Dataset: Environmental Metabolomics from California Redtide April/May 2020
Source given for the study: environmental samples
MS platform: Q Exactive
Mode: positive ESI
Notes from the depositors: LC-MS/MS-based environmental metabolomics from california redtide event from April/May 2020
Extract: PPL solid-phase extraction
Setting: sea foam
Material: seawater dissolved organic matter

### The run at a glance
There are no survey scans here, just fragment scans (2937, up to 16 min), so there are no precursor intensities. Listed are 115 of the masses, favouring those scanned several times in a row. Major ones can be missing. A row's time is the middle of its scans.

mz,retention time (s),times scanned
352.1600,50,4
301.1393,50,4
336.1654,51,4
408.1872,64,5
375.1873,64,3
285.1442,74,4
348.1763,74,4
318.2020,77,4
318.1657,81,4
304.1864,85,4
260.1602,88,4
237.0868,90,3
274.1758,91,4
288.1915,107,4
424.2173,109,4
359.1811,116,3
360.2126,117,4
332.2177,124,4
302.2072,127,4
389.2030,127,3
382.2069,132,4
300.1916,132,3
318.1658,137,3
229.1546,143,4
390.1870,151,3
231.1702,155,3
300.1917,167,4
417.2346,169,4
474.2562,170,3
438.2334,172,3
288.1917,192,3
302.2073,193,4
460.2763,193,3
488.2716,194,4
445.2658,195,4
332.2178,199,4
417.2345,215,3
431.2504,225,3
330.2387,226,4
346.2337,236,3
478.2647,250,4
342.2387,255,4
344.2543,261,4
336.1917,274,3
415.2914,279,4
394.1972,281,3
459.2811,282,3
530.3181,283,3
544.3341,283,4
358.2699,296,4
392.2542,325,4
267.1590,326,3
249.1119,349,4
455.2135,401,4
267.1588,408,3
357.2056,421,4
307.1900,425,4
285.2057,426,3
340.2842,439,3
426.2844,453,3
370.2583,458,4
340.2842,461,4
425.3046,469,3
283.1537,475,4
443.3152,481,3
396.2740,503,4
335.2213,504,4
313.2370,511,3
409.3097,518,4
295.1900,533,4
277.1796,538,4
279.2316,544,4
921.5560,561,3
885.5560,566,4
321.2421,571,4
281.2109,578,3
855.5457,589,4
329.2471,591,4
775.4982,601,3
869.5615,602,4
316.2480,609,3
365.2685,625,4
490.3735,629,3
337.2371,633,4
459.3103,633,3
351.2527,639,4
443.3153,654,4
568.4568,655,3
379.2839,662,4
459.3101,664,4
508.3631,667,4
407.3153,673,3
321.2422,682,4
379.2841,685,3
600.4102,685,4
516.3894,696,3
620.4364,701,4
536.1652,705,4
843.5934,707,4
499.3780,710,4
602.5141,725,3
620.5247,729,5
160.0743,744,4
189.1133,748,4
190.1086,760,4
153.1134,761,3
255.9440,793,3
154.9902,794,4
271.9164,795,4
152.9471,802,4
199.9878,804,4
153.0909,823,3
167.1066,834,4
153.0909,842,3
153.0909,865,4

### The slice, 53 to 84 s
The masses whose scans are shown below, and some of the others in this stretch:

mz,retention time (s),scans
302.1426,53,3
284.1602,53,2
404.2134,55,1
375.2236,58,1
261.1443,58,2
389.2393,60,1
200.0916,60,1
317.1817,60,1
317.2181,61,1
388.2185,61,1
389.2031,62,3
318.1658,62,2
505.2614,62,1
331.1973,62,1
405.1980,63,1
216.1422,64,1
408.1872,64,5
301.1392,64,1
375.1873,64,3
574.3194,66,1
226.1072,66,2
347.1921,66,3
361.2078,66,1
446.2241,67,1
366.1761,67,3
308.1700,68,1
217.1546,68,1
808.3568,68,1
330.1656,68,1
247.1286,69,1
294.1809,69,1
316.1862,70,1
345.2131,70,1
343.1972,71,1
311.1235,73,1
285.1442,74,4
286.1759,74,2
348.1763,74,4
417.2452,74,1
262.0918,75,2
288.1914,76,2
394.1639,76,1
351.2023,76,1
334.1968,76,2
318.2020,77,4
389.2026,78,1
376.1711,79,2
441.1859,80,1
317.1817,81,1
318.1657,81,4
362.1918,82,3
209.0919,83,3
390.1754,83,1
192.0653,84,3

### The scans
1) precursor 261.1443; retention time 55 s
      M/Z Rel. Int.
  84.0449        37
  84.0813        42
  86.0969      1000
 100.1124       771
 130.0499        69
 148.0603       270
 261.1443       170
C11H20N2O5, [M+H]+: Leu-Glu or an isomer (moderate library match). CC(C)CC(N)C(=O)NC(CCC(=O)O)C(=O)O Alternative with the same formula: Isoleucylglutamate (CCC(C)C(N)C(=O)NC(CCC(=O)O)C(=O)O).
Peaks:
  m/z 84.0449 C4H6NO+ (loss of C7H15NO4)
  m/z 84.0813 C5H10N+ (loss of C6H11NO5)
  m/z 86.0969 C5H12N+ (loss of C6H9NO5)
  m/z 130.0499 C5H8NO3+ (loss of C6H13NO2)
  m/z 148.0603 C5H10NO4+ (loss of C6H11NO)
  m/z 261.1443 C11H21N2O5+ precursor

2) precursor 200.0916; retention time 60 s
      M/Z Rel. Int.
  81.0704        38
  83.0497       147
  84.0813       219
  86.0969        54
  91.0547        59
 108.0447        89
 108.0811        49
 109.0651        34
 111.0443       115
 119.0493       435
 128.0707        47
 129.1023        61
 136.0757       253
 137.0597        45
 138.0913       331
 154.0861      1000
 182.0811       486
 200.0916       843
Likely formula C9H13NO4 ([M+H]+, ion C9H14NO4+). Confidence 0.75.
Peaks:
  m/z 83.0497 C5H7O+ (loss of C4H7NO3)
  m/z 84.0813 C5H10N+ (loss of C4H4O4)
  m/z 86.0969 C5H12N+ (loss of C4H2O4)
  m/z 91.0547 C7H7+ (loss of C2H7NO4)
  m/z 108.0447 C6H6NO+ (loss of C3H8O3)
  m/z 108.0811 C7H10N+ (loss of C2H4O4)
  m/z 111.0443 C6H7O2+ (loss of C3H7NO2)
  m/z 119.0493 C8H7O+
  m/z 128.0707 C6H10NO2+ (loss of C3H4O2)
  m/z 136.0757 C8H10NO+ (loss of CH2O2 + H2O)
  m/z 137.0597 C8H9O2+ (loss of CH5NO2)
  m/z 138.0913 C8H12NO+ (loss of CH2O3)
  m/z 154.0861 C8H12NO2+ (loss of CH2O2)
  m/z 182.0811 C9H12NO3+ (loss of H2O)
  m/z 200.0916 C9H14NO4+ precursor
Chance of each structure for C9H13NO4 [M+H]+:
  Anticapsin, NC(CC1CCC(=O)C2OC12)C(=O)O 0.20
  2-[[5-(hydroxymethyl)furan-2-yl]methylamino]propanoic acid, CC(NCc1ccc(CO)o1)C(=O)O 0.03
  something else 0.77

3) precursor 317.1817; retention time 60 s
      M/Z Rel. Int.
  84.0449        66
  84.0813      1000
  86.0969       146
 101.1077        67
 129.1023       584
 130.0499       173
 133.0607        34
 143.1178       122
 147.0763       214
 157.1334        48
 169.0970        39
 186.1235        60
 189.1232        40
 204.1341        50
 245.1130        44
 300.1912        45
Likely formula C13H24N4O5 ([M+H]+, ion C13H25N4O5+). Confidence 0.93.
Peaks:
  m/z 84.0449 C4H6NO+
  m/z 84.0813 C5H10N+
  m/z 86.0969 C5H12N+
  m/z 101.1077 C5H13N2+
  m/z 129.1023 C6H13N2O+ (loss of C7H12N2O4)
  m/z 130.0499 C5H8NO3+ (loss of C8H17N3O2)
  m/z 143.1178 C7H15N2O+ (loss of C6H10N2O4)
  m/z 147.0763 C5H11N2O3+ (loss of C8H14N2O2)
  m/z 157.1334 C8H17N2O+ (loss of C5H8N2O4)
  m/z 186.1235 C8H16N3O2+ (loss of C5H9NO3)
  m/z 204.1341 C8H18N3O3+ (loss of C5H7NO2)
  m/z 245.1130 C10H17N2O5+ (loss of C3H8N2)

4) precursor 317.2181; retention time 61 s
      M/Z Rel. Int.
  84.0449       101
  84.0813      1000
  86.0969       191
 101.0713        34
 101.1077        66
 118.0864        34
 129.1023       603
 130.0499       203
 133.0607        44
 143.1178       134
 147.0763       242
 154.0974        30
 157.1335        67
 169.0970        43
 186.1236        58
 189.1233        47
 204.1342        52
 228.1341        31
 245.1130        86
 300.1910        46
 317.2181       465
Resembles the [M+H]+ spectrum of Lysyl-Isoleucine (CCC(C)C(NC(=O)C(N)CCCCN)C(=O)O, m/z 260.1969); the precursor differs by +C2H3NO. Likely C14H28N4O4, observed as [M+H]+. The scaffold is a hypothesis.
Peaks:
  m/z 84.0449 C4H6NO+
  m/z 84.0813 C5H10N+
  m/z 86.0969 C5H12N+
  m/z 101.0713 C4H9N2O+
  m/z 101.1077 C5H13N2+
  m/z 118.0864 C5H12NO2+ (loss of C9H17N3O2)
  m/z 129.1023 C6H13N2O+ (loss of C8H16N2O3)
  m/z 130.0499 C5H8NO3+ (loss of C9H21N3O)
  m/z 143.1178 C7H15N2O+ (loss of C7H14N2O3)
  m/z 147.0763 C5H11N2O3+ (loss of C9H18N2O)
  m/z 169.0970 C8H13N2O2+ (loss of C6H16N2O2)
  m/z 186.1236 C8H16N3O2+ (loss of C6H13NO2)
  m/z 189.1233 C8H17N2O3+ (loss of C6H12N2O)
  m/z 204.1342 C8H18N3O3+ (loss of C6H11NO)
  m/z 228.1341 C10H18N3O3+ (loss of C4H11NO)
  m/z 317.2181 C14H29N4O4+ precursor

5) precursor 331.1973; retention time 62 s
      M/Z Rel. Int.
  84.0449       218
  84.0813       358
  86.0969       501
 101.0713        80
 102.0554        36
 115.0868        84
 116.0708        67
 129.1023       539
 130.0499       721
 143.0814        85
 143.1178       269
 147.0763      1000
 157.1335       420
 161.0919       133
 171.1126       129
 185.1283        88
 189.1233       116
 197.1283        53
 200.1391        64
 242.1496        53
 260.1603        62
Likely formula C14H26N4O5 ([M+H]+, ion C14H27N4O5+). Confidence 1.00.
Peaks:
  m/z 84.0449 C4H6NO+
  m/z 84.0813 C5H10N+
  m/z 86.0969 C5H12N+
  m/z 101.0713 C4H9N2O+
  m/z 115.0868 C5H11N2O+
  m/z 116.0708 C5H10NO2+
  m/z 129.1023 C6H13N2O+
  m/z 130.0499 C5H8NO3+
  m/z 143.0814 C6H11N2O2+ (loss of C8H16N2O3)
  m/z 143.1178 C7H15N2O+ (loss of C7H12N2O4)
  m/z 147.0763 C5H11N2O3+ (loss of C9H16N2O2)
  m/z 157.1335 C8H17N2O+ (loss of C6H10N2O4)
  m/z 161.0919 C6H13N2O3+ (loss of C8H14N2O2)
  m/z 171.1126 C8H15N2O2+ (loss of C6H12N2O3)
  m/z 185.1283 C9H17N2O2+ (loss of C5H10N2O3)
  m/z 189.1233 C8H17N2O3+ (loss of C6H10N2O2)
  m/z 197.1283 C10H17N2O2+ (loss of C4H10N2O3)
  m/z 200.1391 C9H18N3O2+ (loss of C5H9NO3)
  m/z 242.1496 C11H20N3O3+ (loss of C3H7NO2)
  m/z 260.1603 C11H22N3O4+ (loss of C3H5NO)

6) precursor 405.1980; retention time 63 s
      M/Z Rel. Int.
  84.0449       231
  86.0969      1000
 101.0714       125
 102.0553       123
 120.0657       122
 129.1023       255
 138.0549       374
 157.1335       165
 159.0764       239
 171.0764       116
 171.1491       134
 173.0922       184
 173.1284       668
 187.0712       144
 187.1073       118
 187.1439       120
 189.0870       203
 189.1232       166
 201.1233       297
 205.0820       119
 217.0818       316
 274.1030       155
Likely formula C16H28N4O8 ([M+H]+, ion C16H29N4O8+). Confidence 0.96.
Peaks:
  m/z 84.0449 C4H6NO+
  m/z 86.0969 C5H12N+
  m/z 101.0714 C4H9N2O+
  m/z 102.0553 C4H8NO2+
  m/z 120.0657 C4H10NO3+
  m/z 129.1023 C6H13N2O+
  m/z 138.0549 C7H8NO2+
  m/z 157.1335 C8H17N2O+
  m/z 159.0764 C6H11N2O3+
  m/z 171.0764 C7H11N2O3+
  m/z 171.1491 C9H19N2O+
  m/z 173.0922 C7H13N2O3+
  m/z 173.1284 C8H17N2O2+
  m/z 187.0712 C7H11N2O4+
  m/z 187.1073 C8H15N2O3+
  m/z 187.1439 C9H19N2O2+
  m/z 189.0870 C7H13N2O4+
  m/z 189.1232 C8H17N2O3+
  m/z 201.1233 C9H17N2O3+
  m/z 205.0820 C7H13N2O5+
  m/z 217.0818 C8H13N2O5+ (loss of C8H16N2O3)
  m/z 274.1030 C10H16N3O6+ (loss of C6H13NO2)

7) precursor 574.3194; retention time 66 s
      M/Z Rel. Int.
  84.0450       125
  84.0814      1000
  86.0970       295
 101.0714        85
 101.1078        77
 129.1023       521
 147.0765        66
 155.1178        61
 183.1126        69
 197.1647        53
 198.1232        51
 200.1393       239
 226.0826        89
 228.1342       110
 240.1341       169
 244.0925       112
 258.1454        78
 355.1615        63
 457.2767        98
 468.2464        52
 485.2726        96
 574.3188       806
Likely formula C24H43N7O9 ([M+H]+, ion C24H44N7O9+). Confidence 0.99.
Peaks:
  m/z 84.0450 C4H6NO+
  m/z 84.0814 C5H10N+
  m/z 86.0970 C5H12N+
  m/z 101.0714 C4H9N2O+
  m/z 101.1078 C5H13N2+
  m/z 129.1023 C6H13N2O+
  m/z 147.0765 C5H11N2O3+
  m/z 155.1178 C8H15N2O+
  m/z 183.1126 C9H15N2O2+
  m/z 197.1647 C11H21N2O+
  m/z 198.1232 C9H16N3O2+
  m/z 200.1393 C9H18N3O2+
  m/z 226.0826 C9H12N3O4+
  m/z 228.1342 C10H18N3O3+
  m/z 240.1341 C11H18N3O3+
  m/z 244.0925 C9H14N3O5+
  m/z 258.1454 C11H20N3O4+
  m/z 355.1615 C15H23N4O6+
  m/z 457.2767 C20H37N6O6+ (loss of C4H7NO3)
  m/z 468.2464 C21H34N5O7+ (loss of C3H10N2O2)
  m/z 485.2726 C21H37N6O7+ (loss of C3H7NO2)
  m/z 574.3188 C24H44N7O9+ precursor

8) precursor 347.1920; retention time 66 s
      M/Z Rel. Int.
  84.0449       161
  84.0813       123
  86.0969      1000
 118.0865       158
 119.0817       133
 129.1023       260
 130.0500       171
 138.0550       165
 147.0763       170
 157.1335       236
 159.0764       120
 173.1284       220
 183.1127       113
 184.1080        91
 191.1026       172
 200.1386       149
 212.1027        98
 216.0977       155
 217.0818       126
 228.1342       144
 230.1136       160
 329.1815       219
Likely formula C14H26N4O6 ([M+H]+, ion C14H27N4O6+). Confidence 0.95.
Peaks:
  m/z 84.0449 C4H6NO+
  m/z 84.0813 C5H10N+
  m/z 86.0969 C5H12N+
  m/z 118.0865 C5H12NO2+
  m/z 119.0817 C4H11N2O2+
  m/z 129.1023 C6H13N2O+
  m/z 130.0500 C5H8NO3+
  m/z 138.0550 C7H8NO2+
  m/z 147.0763 C5H11N2O3+
  m/z 157.1335 C8H17N2O+ (loss of C6H10N2O5)
  m/z 159.0764 C6H11N2O3+ (loss of C8H16N2O3)
  m/z 173.1284 C8H17N2O2+ (loss of C6H10N2O4)
  m/z 183.1127 C9H15N2O2+ (loss of C5H12N2O4)
  m/z 184.1080 C8H14N3O2+ (loss of C6H13NO4)
  m/z 191.1026 C7H15N2O4+ (loss of C7H12N2O2)
  m/z 200.1386 C9H18N3O2+ (loss of C5H9NO4)
  m/z 212.1027 C9H14N3O3+ (loss of C5H13NO3)
  m/z 216.0977 C8H14N3O4+ (loss of C6H13NO2)
  m/z 217.0818 C8H13N2O5+ (loss of C6H14N2O)
  m/z 228.1342 C10H18N3O3+ (loss of C4H9NO3)
  m/z 230.1136 C9H16N3O4+ (loss of C5H11NO2)
  m/z 329.1815 C14H25N4O5+ (loss of H2O)

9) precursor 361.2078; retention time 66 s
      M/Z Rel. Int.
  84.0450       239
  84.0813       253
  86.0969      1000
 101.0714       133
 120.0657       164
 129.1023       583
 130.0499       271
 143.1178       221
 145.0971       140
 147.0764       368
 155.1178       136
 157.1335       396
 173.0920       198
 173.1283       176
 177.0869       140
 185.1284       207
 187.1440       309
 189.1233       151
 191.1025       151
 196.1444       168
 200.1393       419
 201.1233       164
Likely formula C15H28N4O6 ([M+H]+, ion C15H29N4O6+). Confidence 0.87.
Peaks:
  m/z 84.0450 C4H6NO+
  m/z 84.0813 C5H10N+
  m/z 86.0969 C5H12N+
  m/z 101.0714 C4H9N2O+
  m/z 120.0657 C4H10NO3+
  m/z 129.1023 C6H13N2O+
  m/z 130.0499 C5H8NO3+
  m/z 143.1178 C7H15N2O+
  m/z 147.0764 C5H11N2O3+
  m/z 155.1178 C8H15N2O+
  m/z 157.1335 C8H17N2O+
  m/z 173.0920 C7H13N2O3+ (loss of C8H16N2O3)
  m/z 173.1283 C8H17N2O2+ (loss of C7H12N2O4)
  m/z 177.0869 C6H13N2O4+ (loss of C9H16N2O2)
  m/z 185.1284 C9H17N2O2+ (loss of C6H12N2O4)
  m/z 187.1440 C9H19N2O2+ (loss of C6H10N2O4)
  m/z 189.1233 C8H17N2O3+ (loss of C7H12N2O3)
  m/z 191.1025 C7H15N2O4+ (loss of C8H14N2O2)
  m/z 196.1444 C10H18N3O+ (loss of C5H11NO5)
  m/z 200.1393 C9H18N3O2+ (loss of C6H11NO4)
  m/z 201.1233 C9H17N2O3+ (loss of C6H12N2O3)

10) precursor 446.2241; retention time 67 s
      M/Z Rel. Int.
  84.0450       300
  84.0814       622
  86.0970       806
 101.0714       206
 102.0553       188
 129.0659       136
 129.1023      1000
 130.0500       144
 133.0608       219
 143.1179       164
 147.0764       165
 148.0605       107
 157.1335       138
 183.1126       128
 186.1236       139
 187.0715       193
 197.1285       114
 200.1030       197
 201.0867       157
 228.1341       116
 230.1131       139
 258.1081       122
Likely formula C18H31N5O8 ([M+H]+, ion C18H32N5O8+). Confidence 0.73.
Peaks:
  m/z 84.0450 C4H6NO+
  m/z 84.0814 C5H10N+
  m/z 86.0970 C5H12N+
  m/z 101.0714 C4H9N2O+
  m/z 102.0553 C4H8NO2+
  m/z 129.0659 C5H9N2O2+
  m/z 129.1023 C6H13N2O+
  m/z 130.0500 C5H8NO3+
  m/z 133.0608 C4H9N2O3+
  m/z 143.1179 C7H15N2O+
  m/z 147.0764 C5H11N2O3+
  m/z 148.0605 C5H10NO4+
  m/z 157.1335 C8H17N2O+
  m/z 183.1126 C9H15N2O2+
  m/z 186.1236 C8H16N3O2+
  m/z 187.0715 C7H11N2O4+
  m/z 197.1285 C10H17N2O2+
  m/z 200.1030 C8H14N3O3+
  m/z 201.0867 C8H13N2O4+
  m/z 228.1341 C10H18N3O3+
  m/z 230.1131 C9H16N3O4+
  m/z 258.1081 C10H16N3O5+ (loss of C8H16N2O3)

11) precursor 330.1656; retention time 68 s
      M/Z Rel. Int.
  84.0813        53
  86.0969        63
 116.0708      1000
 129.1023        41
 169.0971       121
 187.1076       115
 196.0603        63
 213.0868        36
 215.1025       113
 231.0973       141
Likely Val-Asp-Pro, CC(C)C(N)C(=O)NC(CC(=O)O)C(=O)N1CCCC1C(=O)O or a close isomer (C14H23N3O6, [M+H]+). Confidence 0.75.
Peaks:
  m/z 84.0813 C5H10N+
  m/z 86.0969 C5H12N+
  m/z 116.0708 C5H10NO2+
  m/z 129.1023 C6H13N2O+
  m/z 169.0971 C8H13N2O2+ (loss of C6H11NO4)
  m/z 187.1076 C8H15N2O3+ (loss of C6H9NO3)
  m/z 196.0603 C9H10NO4+ (loss of C5H14N2O2)
  m/z 215.1025 C9H15N2O4+ (loss of C5H9NO2)
  m/z 231.0973 C9H15N2O5+ (loss of C5H9NO)

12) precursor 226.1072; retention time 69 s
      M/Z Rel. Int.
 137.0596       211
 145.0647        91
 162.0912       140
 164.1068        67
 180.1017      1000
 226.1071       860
Likely formula C11H15NO4 ([M+H]+, ion C11H16NO4+). Confidence 0.91.
Peaks:
  m/z 137.0596 C8H9O2+ (loss of C3H7NO2)
  m/z 145.0647 C10H9O+
  m/z 162.0912 C10H12NO+ (loss of CH2O2 + H2O)
  m/z 164.1068 C10H14NO+ (loss of CH2O3)
  m/z 180.1017 C10H14NO2+ (loss of CH2O2)
  m/z 226.1071 C11H16NO4+ precursor

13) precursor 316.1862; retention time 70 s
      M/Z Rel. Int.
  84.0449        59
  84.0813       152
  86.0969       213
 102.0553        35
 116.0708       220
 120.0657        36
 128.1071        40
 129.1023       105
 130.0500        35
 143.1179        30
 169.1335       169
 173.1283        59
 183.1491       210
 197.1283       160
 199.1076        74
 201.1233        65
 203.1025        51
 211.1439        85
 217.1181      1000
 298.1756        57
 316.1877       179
Likely formula C14H25N3O5 ([M+H]+, ion C14H26N3O5+). Confidence 1.00.
Peaks:
  m/z 84.0449 C4H6NO+
  m/z 84.0813 C5H10N+
  m/z 86.0969 C5H12N+
  m/z 116.0708 C5H10NO2+
  m/z 128.1071 C7H14NO+ (loss of C7H12N2O4)
  m/z 129.1023 C6H13N2O+ (loss of C8H13NO4)
  m/z 169.1335 C9H17N2O+ (loss of C5H9NO4)
  m/z 173.1283 C8H17N2O2+ (loss of C6H9NO3)
  m/z 183.1491 C10H19N2O+ (loss of C4H7NO4)
  m/z 197.1283 C10H17N2O2+ (loss of C4H9NO3)
  m/z 199.1076 C9H15N2O3+ (loss of C5H11NO2)
  m/z 201.1233 C9H17N2O3+ (loss of C5H9NO2)
  m/z 203.1025 C8H15N2O4+ (loss of C6H11NO)
  m/z 211.1439 C11H19N2O2+ (loss of C3H7NO3)
  m/z 217.1181 C9H17N2O4+ (loss of C5H9NO)
  m/z 298.1756 C14H24N3O4+ (loss of H2O)
  m/z 316.1877 C14H26N3O5+ precursor

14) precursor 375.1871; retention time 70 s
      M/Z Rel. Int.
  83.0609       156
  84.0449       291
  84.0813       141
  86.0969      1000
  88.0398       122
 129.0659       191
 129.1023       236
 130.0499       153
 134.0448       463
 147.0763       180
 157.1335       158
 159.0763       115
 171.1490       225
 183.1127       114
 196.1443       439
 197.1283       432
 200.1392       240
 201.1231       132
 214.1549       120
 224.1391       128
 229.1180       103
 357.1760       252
Likely formula C15H26N4O7 ([M+H]+, ion C15H27N4O7+). Confidence 0.97.
Peaks:
  m/z 83.0609 C4H7N2+
  m/z 84.0449 C4H6NO+
  m/z 84.0813 C5H10N+
  m/z 86.0969 C5H12N+
  m/z 88.0398 C3H6NO2+
  m/z 129.0659 C5H9N2O2+
  m/z 129.1023 C6H13N2O+
  m/z 130.0499 C5H8NO3+
  m/z 134.0448 C4H8NO4+
  m/z 147.0763 C5H11N2O3+
  m/z 157.1335 C8H17N2O+
  m/z 159.0763 C6H11N2O3+
  m/z 171.1490 C9H19N2O+
  m/z 183.1127 C9H15N2O2+ (loss of C6H12N2O5)
  m/z 196.1443 C10H18N3O+ (loss of C5H9NO6)
  m/z 197.1283 C10H17N2O2+ (loss of C5H10N2O5)
  m/z 200.1392 C9H18N3O2+ (loss of C6H9NO5)
  m/z 201.1231 C9H17N2O3+ (loss of C6H10N2O4)
  m/z 214.1549 C10H20N3O2+ (loss of C5H7NO5)
  m/z 224.1391 C11H18N3O2+ (loss of C4H9NO5)
  m/z 229.1180 C10H17N2O4+ (loss of C5H10N2O3)
Chance of each structure for C15H26N4O7 [M+H]+:
  Gln-Leu-Asp, CC(C)CC(NC(=O)C(N)CCC(N)=O)C(=O)NC(CC(=O)O)C(=O)O 0.15
  something else 0.85

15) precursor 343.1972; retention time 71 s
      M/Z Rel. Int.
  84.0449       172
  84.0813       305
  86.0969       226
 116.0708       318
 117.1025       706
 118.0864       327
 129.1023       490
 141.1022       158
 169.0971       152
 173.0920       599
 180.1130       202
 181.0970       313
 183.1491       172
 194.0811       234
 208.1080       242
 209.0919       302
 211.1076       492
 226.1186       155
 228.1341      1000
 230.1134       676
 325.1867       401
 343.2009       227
Likely formula C15H26N4O5 ([M+H]+, ion C15H27N4O5+). Confidence 1.00.
Peaks:
  m/z 84.0449 C4H6NO+
  m/z 84.0813 C5H10N+
  m/z 86.0969 C5H12N+
  m/z 116.0708 C5H10NO2+
  m/z 117.1025 C5H13N2O+
  m/z 118.0864 C5H12NO2+
  m/z 129.1023 C6H13N2O+
  m/z 141.1022 C7H13N2O+
  m/z 169.0971 C8H13N2O2+ (loss of C7H14N2O3)
  m/z 173.0920 C7H13N2O3+ (loss of C8H14N2O2)
  m/z 180.1130 C9H14N3O+ (loss of C6H13NO4)
  m/z 181.0970 C9H13N2O2+ (loss of C6H14N2O3)
  m/z 183.1491 C10H19N2O+ (loss of C5H8N2O4)
  m/z 194.0811 C10H12NO3+ (loss of C5H15N3O2)
  m/z 208.1080 C10H14N3O2+ (loss of C5H13NO3)
  m/z 209.0919 C10H13N2O3+ (loss of C5H14N2O2)
  m/z 211.1076 C10H15N2O3+ (loss of C5H12N2O2)
  m/z 226.1186 C10H16N3O3+ (loss of C5H11NO2)
  m/z 228.1341 C10H18N3O3+ (loss of C5H9NO2)
  m/z 230.1134 C9H16N3O4+ (loss of C6H11NO)
  m/z 325.1867 C15H25N4O4+ (loss of H2O)
  m/z 343.2009 C15H27N4O5+ precursor

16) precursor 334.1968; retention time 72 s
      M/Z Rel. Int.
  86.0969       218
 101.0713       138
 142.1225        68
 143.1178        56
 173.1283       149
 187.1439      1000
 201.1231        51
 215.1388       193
Likely formula C14H27N3O6 ([M+H]+, ion C14H28N3O6+). Confidence 0.99. Likely class: Polypeptides.
Peaks:
  m/z 86.0969 C5H12N+
  m/z 101.0713 C4H9N2O+
  m/z 142.1225 C8H16NO+ (loss of C6H12N2O5)
  m/z 143.1178 C7H15N2O+ (loss of C7H13NO5)
  m/z 173.1283 C8H17N2O2+ (loss of C6H11NO4)
  m/z 187.1439 C9H19N2O2+ (loss of C5H9NO4)
  m/z 201.1231 C9H17N2O3+ (loss of C5H11NO3)
  m/z 215.1388 C10H19N2O3+ (loss of C4H9NO3)
Chance of each structure for C14H27N3O6 [M+H]+:
  Thr-Leu-Thr, CC(C)CC(NC(=O)C(N)C(C)O)C(=O)NC(C(=O)O)C(C)O 0.19
  Thr-Ile-Thr, CCC(C)C(NC(=O)C(N)C(C)O)C(=O)NC(C(=O)O)C(C)O 0.11
  something else 0.70

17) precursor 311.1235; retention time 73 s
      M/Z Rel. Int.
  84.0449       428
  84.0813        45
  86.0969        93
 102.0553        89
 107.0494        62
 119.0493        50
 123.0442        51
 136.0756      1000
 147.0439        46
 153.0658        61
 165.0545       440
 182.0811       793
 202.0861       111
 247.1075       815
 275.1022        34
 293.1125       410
Level 2: alpha-Glutamyl-Tyrosine | C14H18N2O6 | [M+H]+ | NC(CCC(=O)O)C(O)=NC(Cc1ccc(O)cc1)C(=O)O.
Peaks:
  m/z 84.0449 C4H6NO+
  m/z 102.0553 C4H8NO2+ from *C(N)CCC(=O)O
  m/z 136.0756 C8H10NO+ tyrosine immonium
  m/z 153.0658 C7H9N2O2+ (loss of C7H10O4)
  m/z 165.0545 C9H9O3+ from *C(Cc1ccc(O)cc1)C(=O)O
  m/z 182.0811 C9H12NO3+ (loss of C5H7NO3)
  m/z 202.0861 C12H12NO2+ (loss of C2H7NO4)
  m/z 247.1075 C13H15N2O3+ (loss of CH2O2 + H2O)
  m/z 293.1125 C14H17N2O5+ (loss of H2O)

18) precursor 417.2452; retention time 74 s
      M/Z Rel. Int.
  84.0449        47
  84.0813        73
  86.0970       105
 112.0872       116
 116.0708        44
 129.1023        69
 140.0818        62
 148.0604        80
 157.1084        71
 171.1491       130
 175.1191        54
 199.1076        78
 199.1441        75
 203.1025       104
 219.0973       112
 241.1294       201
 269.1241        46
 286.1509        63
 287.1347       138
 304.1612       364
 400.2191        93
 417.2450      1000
Likely formula C17H32N6O6 ([M+H]+, ion C17H33N6O6+). Confidence 0.95.
Peaks:
  m/z 84.0449 C4H6NO+
  m/z 84.0813 C5H10N+
  m/z 86.0970 C5H12N+
  m/z 112.0872 C5H10N3+
  m/z 116.0708 C5H10NO2+
  m/z 129.1023 C6H13N2O+
  m/z 140.0818 C6H10N3O+
  m/z 148.0604 C5H10NO4+
  m/z 157.1084 C6H13N4O+
  m/z 171.1491 C9H19N2O+
  m/z 175.1191 C6H15N4O2+
  m/z 199.1076 C9H15N2O3+
  m/z 199.1441 C10H19N2O2+
  m/z 203.1025 C8H15N2O4+
  m/z 219.0973 C8H15N2O5+ (loss of C9H18N4O)
  m/z 241.1294 C10H17N4O3+ (loss of C7H16N2O3)
  m/z 269.1241 C11H17N4O4+ (loss of C6H16N2O2)
  m/z 286.1509 C11H20N5O4+ (loss of C6H13NO2)
  m/z 287.1347 C11H19N4O5+ (loss of C6H14N2O)
  m/z 304.1612 C11H22N5O5+ (loss of C6H11NO)
  m/z 400.2191 C17H30N5O6+ (loss of NH3)
  m/z 417.2450 C17H33N6O6+ precursor

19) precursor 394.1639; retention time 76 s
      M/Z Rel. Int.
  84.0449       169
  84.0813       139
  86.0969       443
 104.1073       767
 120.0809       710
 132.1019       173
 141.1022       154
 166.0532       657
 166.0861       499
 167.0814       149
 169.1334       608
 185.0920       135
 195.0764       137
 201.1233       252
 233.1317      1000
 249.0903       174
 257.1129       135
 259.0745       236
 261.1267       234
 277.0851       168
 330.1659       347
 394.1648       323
Likely formula C15H27N3O7S ([M+H]+, ion C15H28N3O7S+). Confidence 0.99. Likely class: Polypeptides.
Peaks:
  m/z 84.0449 C4H6NO+
  m/z 84.0813 C5H10N+
  m/z 86.0969 C5H12N+
  m/z 104.1073 C5H14NO+
  m/z 120.0809 C8H10N+
  m/z 132.1019 C6H14NO2+
  m/z 141.1022 C7H13N2O+
  m/z 166.0532 C5H12NO3S+
  m/z 166.0861 C9H12NO2+
  m/z 167.0814 C8H11N2O2+
  m/z 169.1334 C9H17N2O+
  m/z 185.0920 C8H13N2O3+
  m/z 195.0764 C9H11N2O3+
  m/z 201.1233 C9H17N2O3+ (loss of C6H11NO4S)
  m/z 233.1317 C10H21N2O2S+ (loss of C5H7NO5)
  m/z 249.0903 C9H17N2O4S+ (loss of C6H11NO3)
  m/z 257.1129 C11H17N2O5+ (loss of C4H11NO2S)
  m/z 259.0745 C10H15N2O4S+ (loss of C5H13NO3)
  m/z 261.1267 C11H21N2O3S+ (loss of C4H7NO4)
  m/z 277.0851 C10H17N2O5S+ (loss of C5H11NO2)
  m/z 330.1659 C14H24N3O6+ (loss of CH4OS)
  m/z 394.1648 C15H28N3O7S+ precursor

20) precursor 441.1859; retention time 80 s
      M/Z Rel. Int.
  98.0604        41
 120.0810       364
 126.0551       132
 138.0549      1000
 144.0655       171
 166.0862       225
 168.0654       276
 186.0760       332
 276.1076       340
Likely formula C20H28N2O9 ([M+H]+, ion C20H29N2O9+). Confidence 1.00.
Peaks:
  m/z 98.0604 C5H8NO+
  m/z 120.0810 C8H10N+
  m/z 126.0551 C6H8NO2+
  m/z 138.0549 C7H8NO2+
  m/z 144.0655 C6H10NO3+
  m/z 166.0862 C9H12NO2+
  m/z 168.0654 C8H10NO3+
  m/z 186.0760 C8H12NO4+
  m/z 276.1076 C11H18NO7+ (loss of C9H11NO2)

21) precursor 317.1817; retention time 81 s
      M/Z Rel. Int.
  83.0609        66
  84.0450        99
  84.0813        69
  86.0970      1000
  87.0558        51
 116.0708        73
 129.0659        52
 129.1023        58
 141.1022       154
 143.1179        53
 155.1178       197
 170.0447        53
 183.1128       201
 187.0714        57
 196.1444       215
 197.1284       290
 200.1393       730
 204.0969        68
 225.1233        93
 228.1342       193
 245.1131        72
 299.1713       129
Likely formula C13H24N4O5 ([M+H]+, ion C13H25N4O5+). Confidence 0.98.
Peaks:
  m/z 83.0609 C4H7N2+
  m/z 84.0450 C4H6NO+
  m/z 84.0813 C5H10N+
  m/z 86.0970 C5H12N+
  m/z 87.0558 C3H7N2O+
  m/z 116.0708 C5H10NO2+
  m/z 129.0659 C5H9N2O2+ (loss of C8H16N2O3)
  m/z 129.1023 C6H13N2O+ (loss of C7H12N2O4)
  m/z 141.1022 C7H13N2O+ (loss of C6H12N2O4)
  m/z 143.1179 C7H15N2O+ (loss of C6H10N2O4)
  m/z 155.1178 C8H15N2O+ (loss of C5H10N2O4)
  m/z 170.0447 C7H8NO4+ (loss of C6H17N3O)
  m/z 183.1128 C9H15N2O2+ (loss of C4H10N2O3)
  m/z 187.0714 C7H11N2O4+ (loss of C6H14N2O)
  m/z 196.1444 C10H18N3O+ (loss of C3H7NO4)
  m/z 197.1284 C10H17N2O2+ (loss of C3H8N2O3)
  m/z 200.1393 C9H18N3O2+ (loss of C4H7NO3)
  m/z 225.1233 C11H17N2O3+ (loss of C2H8N2O2)
  m/z 228.1342 C10H18N3O3+ (loss of C3H7NO2)
  m/z 245.1131 C10H17N2O5+ (loss of C3H8N2)
  m/z 299.1713 C13H23N4O4+ (loss of H2O)

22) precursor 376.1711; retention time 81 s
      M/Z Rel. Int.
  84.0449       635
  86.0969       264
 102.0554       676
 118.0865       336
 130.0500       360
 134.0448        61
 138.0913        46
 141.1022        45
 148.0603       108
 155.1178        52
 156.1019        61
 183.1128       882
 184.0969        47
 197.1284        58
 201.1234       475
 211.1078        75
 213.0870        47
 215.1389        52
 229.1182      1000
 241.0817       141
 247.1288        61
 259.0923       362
Likely formula C15H25N3O8 ([M+H]+, ion C15H26N3O8+). Confidence 1.00.
Peaks:
  m/z 84.0449 C4H6NO+
  m/z 86.0969 C5H12N+
  m/z 102.0554 C4H8NO2+
  m/z 118.0865 C5H12NO2+
  m/z 130.0500 C5H8NO3+
  m/z 134.0448 C4H8NO4+
  m/z 138.0913 C8H12NO+
  m/z 141.1022 C7H13N2O+
  m/z 148.0603 C5H10NO4+
  m/z 155.1178 C8H15N2O+
  m/z 156.1019 C8H14NO2+
  m/z 183.1128 C9H15N2O2+ (loss of C6H11NO6)
  m/z 184.0969 C9H14NO3+ (loss of C6H12N2O5)
  m/z 197.1284 C10H17N2O2+ (loss of C5H9NO6)
  m/z 201.1234 C9H17N2O3+ (loss of C6H9NO5)
  m/z 211.1078 C10H15N2O3+ (loss of C5H11NO5)
  m/z 213.0870 C9H13N2O4+ (loss of C6H13NO4)
  m/z 215.1389 C10H19N2O3+ (loss of C5H7NO5)
  m/z 229.1182 C10H17N2O4+ (loss of C5H9NO4)
  m/z 241.0817 C10H13N2O5+ (loss of C5H13NO3)
  m/z 247.1288 C10H19N2O5+ (loss of C5H7NO3)
  m/z 259.0923 C10H15N2O6+ (loss of C5H11NO2)

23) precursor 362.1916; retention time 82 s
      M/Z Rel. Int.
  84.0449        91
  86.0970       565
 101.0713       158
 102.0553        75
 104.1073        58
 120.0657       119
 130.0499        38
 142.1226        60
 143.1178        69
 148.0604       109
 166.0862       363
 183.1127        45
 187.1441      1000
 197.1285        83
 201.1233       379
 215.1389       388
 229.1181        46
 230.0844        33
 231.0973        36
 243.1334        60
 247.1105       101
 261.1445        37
Likely formula C15H27N3O7 ([M+H]+, ion C15H28N3O7+). Confidence 0.96.
Peaks:
  m/z 84.0449 C4H6NO+
  m/z 86.0970 C5H12N+
  m/z 101.0713 C4H9N2O+
  m/z 102.0553 C4H8NO2+
  m/z 104.1073 C5H14NO+
  m/z 120.0657 C4H10NO3+
  m/z 142.1226 C8H16NO+
  m/z 143.1178 C7H15N2O+
  m/z 148.0604 C5H10NO4+
  m/z 166.0862 C9H12NO2+ (loss of C6H16N2O5)
  m/z 183.1127 C9H15N2O2+ (loss of C6H13NO5)
  m/z 187.1441 C9H19N2O2+ (loss of C6H9NO5)
  m/z 197.1285 C10H17N2O2+ (loss of C5H11NO5)
  m/z 201.1233 C9H17N2O3+ (loss of C6H11NO4)
  m/z 215.1389 C10H19N2O3+ (loss of C5H9NO4)
  m/z 229.1181 C10H17N2O4+ (loss of C5H11NO3)
  m/z 243.1334 C11H19N2O4+ (loss of C4H9NO3)
Chance of each structure for C15H27N3O7 [M+H]+:
  Leu-Thr-Glu, CC(C)CC(N)C(=O)NC(C(=O)NC(CCC(=O)O)C(=O)O)C(C)O 0.12
  Ile-Thr-Glu, CCC(C)C(N)C(=O)NC(C(=O)NC(CCC(=O)O)C(=O)O)C(C)O 0.09
  something else 0.79

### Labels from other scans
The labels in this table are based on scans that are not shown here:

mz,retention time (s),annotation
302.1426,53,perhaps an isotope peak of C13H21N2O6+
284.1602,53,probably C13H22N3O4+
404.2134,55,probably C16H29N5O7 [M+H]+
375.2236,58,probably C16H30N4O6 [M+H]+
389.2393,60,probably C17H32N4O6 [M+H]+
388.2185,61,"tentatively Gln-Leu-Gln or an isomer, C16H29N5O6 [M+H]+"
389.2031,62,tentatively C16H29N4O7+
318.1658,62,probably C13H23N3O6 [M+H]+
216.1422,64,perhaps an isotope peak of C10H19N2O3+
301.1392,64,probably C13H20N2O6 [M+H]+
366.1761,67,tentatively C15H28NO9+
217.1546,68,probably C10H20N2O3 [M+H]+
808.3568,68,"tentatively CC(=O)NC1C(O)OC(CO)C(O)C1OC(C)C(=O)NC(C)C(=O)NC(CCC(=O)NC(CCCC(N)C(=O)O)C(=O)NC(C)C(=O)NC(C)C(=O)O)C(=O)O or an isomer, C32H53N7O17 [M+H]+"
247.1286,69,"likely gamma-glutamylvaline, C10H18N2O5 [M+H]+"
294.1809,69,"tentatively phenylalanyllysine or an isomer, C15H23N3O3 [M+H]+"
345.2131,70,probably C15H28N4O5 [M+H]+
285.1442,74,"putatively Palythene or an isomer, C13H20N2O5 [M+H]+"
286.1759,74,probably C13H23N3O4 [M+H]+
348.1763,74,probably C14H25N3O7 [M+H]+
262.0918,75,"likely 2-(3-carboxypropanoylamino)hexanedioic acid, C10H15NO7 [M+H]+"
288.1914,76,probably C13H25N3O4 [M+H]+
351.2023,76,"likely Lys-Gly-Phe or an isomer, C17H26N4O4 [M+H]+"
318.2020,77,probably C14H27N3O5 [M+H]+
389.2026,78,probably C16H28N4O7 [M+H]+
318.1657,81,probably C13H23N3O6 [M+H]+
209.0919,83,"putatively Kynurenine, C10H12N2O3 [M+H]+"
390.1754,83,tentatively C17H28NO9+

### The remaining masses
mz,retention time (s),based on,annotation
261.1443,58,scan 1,"tentatively Leu-Glu or an isomer, C11H20N2O5 [M+H]+"
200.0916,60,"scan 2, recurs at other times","probably C9H13NO4 [M+H]+ (perhaps background, or a peak's tail)"
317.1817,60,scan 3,probably C13H24N4O5 [M+H]+
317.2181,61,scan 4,probably C14H28N4O4 [M+H]+
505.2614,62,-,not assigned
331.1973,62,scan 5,probably C14H26N4O5 [M+H]+
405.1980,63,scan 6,probably C16H28N4O8 [M+H]+
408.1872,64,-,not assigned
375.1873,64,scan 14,probably C15H26N4O7 [M+H]+
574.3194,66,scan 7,probably C24H43N7O9 [M+H]+
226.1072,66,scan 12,probably C11H15NO4 [M+H]+
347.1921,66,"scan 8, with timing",probably [M+NH4]+ of the molecule that gives 330.1656 (likely Val-Asp-Pro or an isomer)
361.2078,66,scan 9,probably C15H28N4O6 [M+H]+
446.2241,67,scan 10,probably C18H31N5O8 [M+H]+
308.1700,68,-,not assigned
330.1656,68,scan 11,"likely Val-Asp-Pro or an isomer, C14H23N3O6 [M+H]+"
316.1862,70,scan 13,probably C14H25N3O5 [M+H]+
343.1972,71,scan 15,probably C15H26N4O5 [M+H]+
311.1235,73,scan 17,"putatively alpha-Glutamyl-Tyrosine, C14H18N2O6 [M+H]+"
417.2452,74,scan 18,probably C17H32N6O6 [M+H]+
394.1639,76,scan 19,probably C15H27N3O7S [M+H]+
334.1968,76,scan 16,probably C14H27N3O6 [M+H]+
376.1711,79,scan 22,probably C15H25N3O8 [M+H]+
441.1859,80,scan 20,probably C20H28N2O9 [M+H]+
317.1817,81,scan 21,probably C13H24N4O5 [M+H]+
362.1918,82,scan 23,probably C15H27N3O7 [M+H]+
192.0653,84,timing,probably [M+H-NH3]+ of the molecule that gives 209.0919 (putatively Kynurenine)

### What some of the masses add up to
- At 68 s, 2 masses probably come from one molecule, likely Val-Asp-Pro or an isomer (C14H23N3O6): 330.1656 [M+H]+ and 347.1921 [M+NH4]+.
- At 83 s, 2 masses probably come from one molecule, putatively Kynurenine (C10H12N2O3): 209.0919 [M+H]+ and 192.0653 [M+H-NH3]+.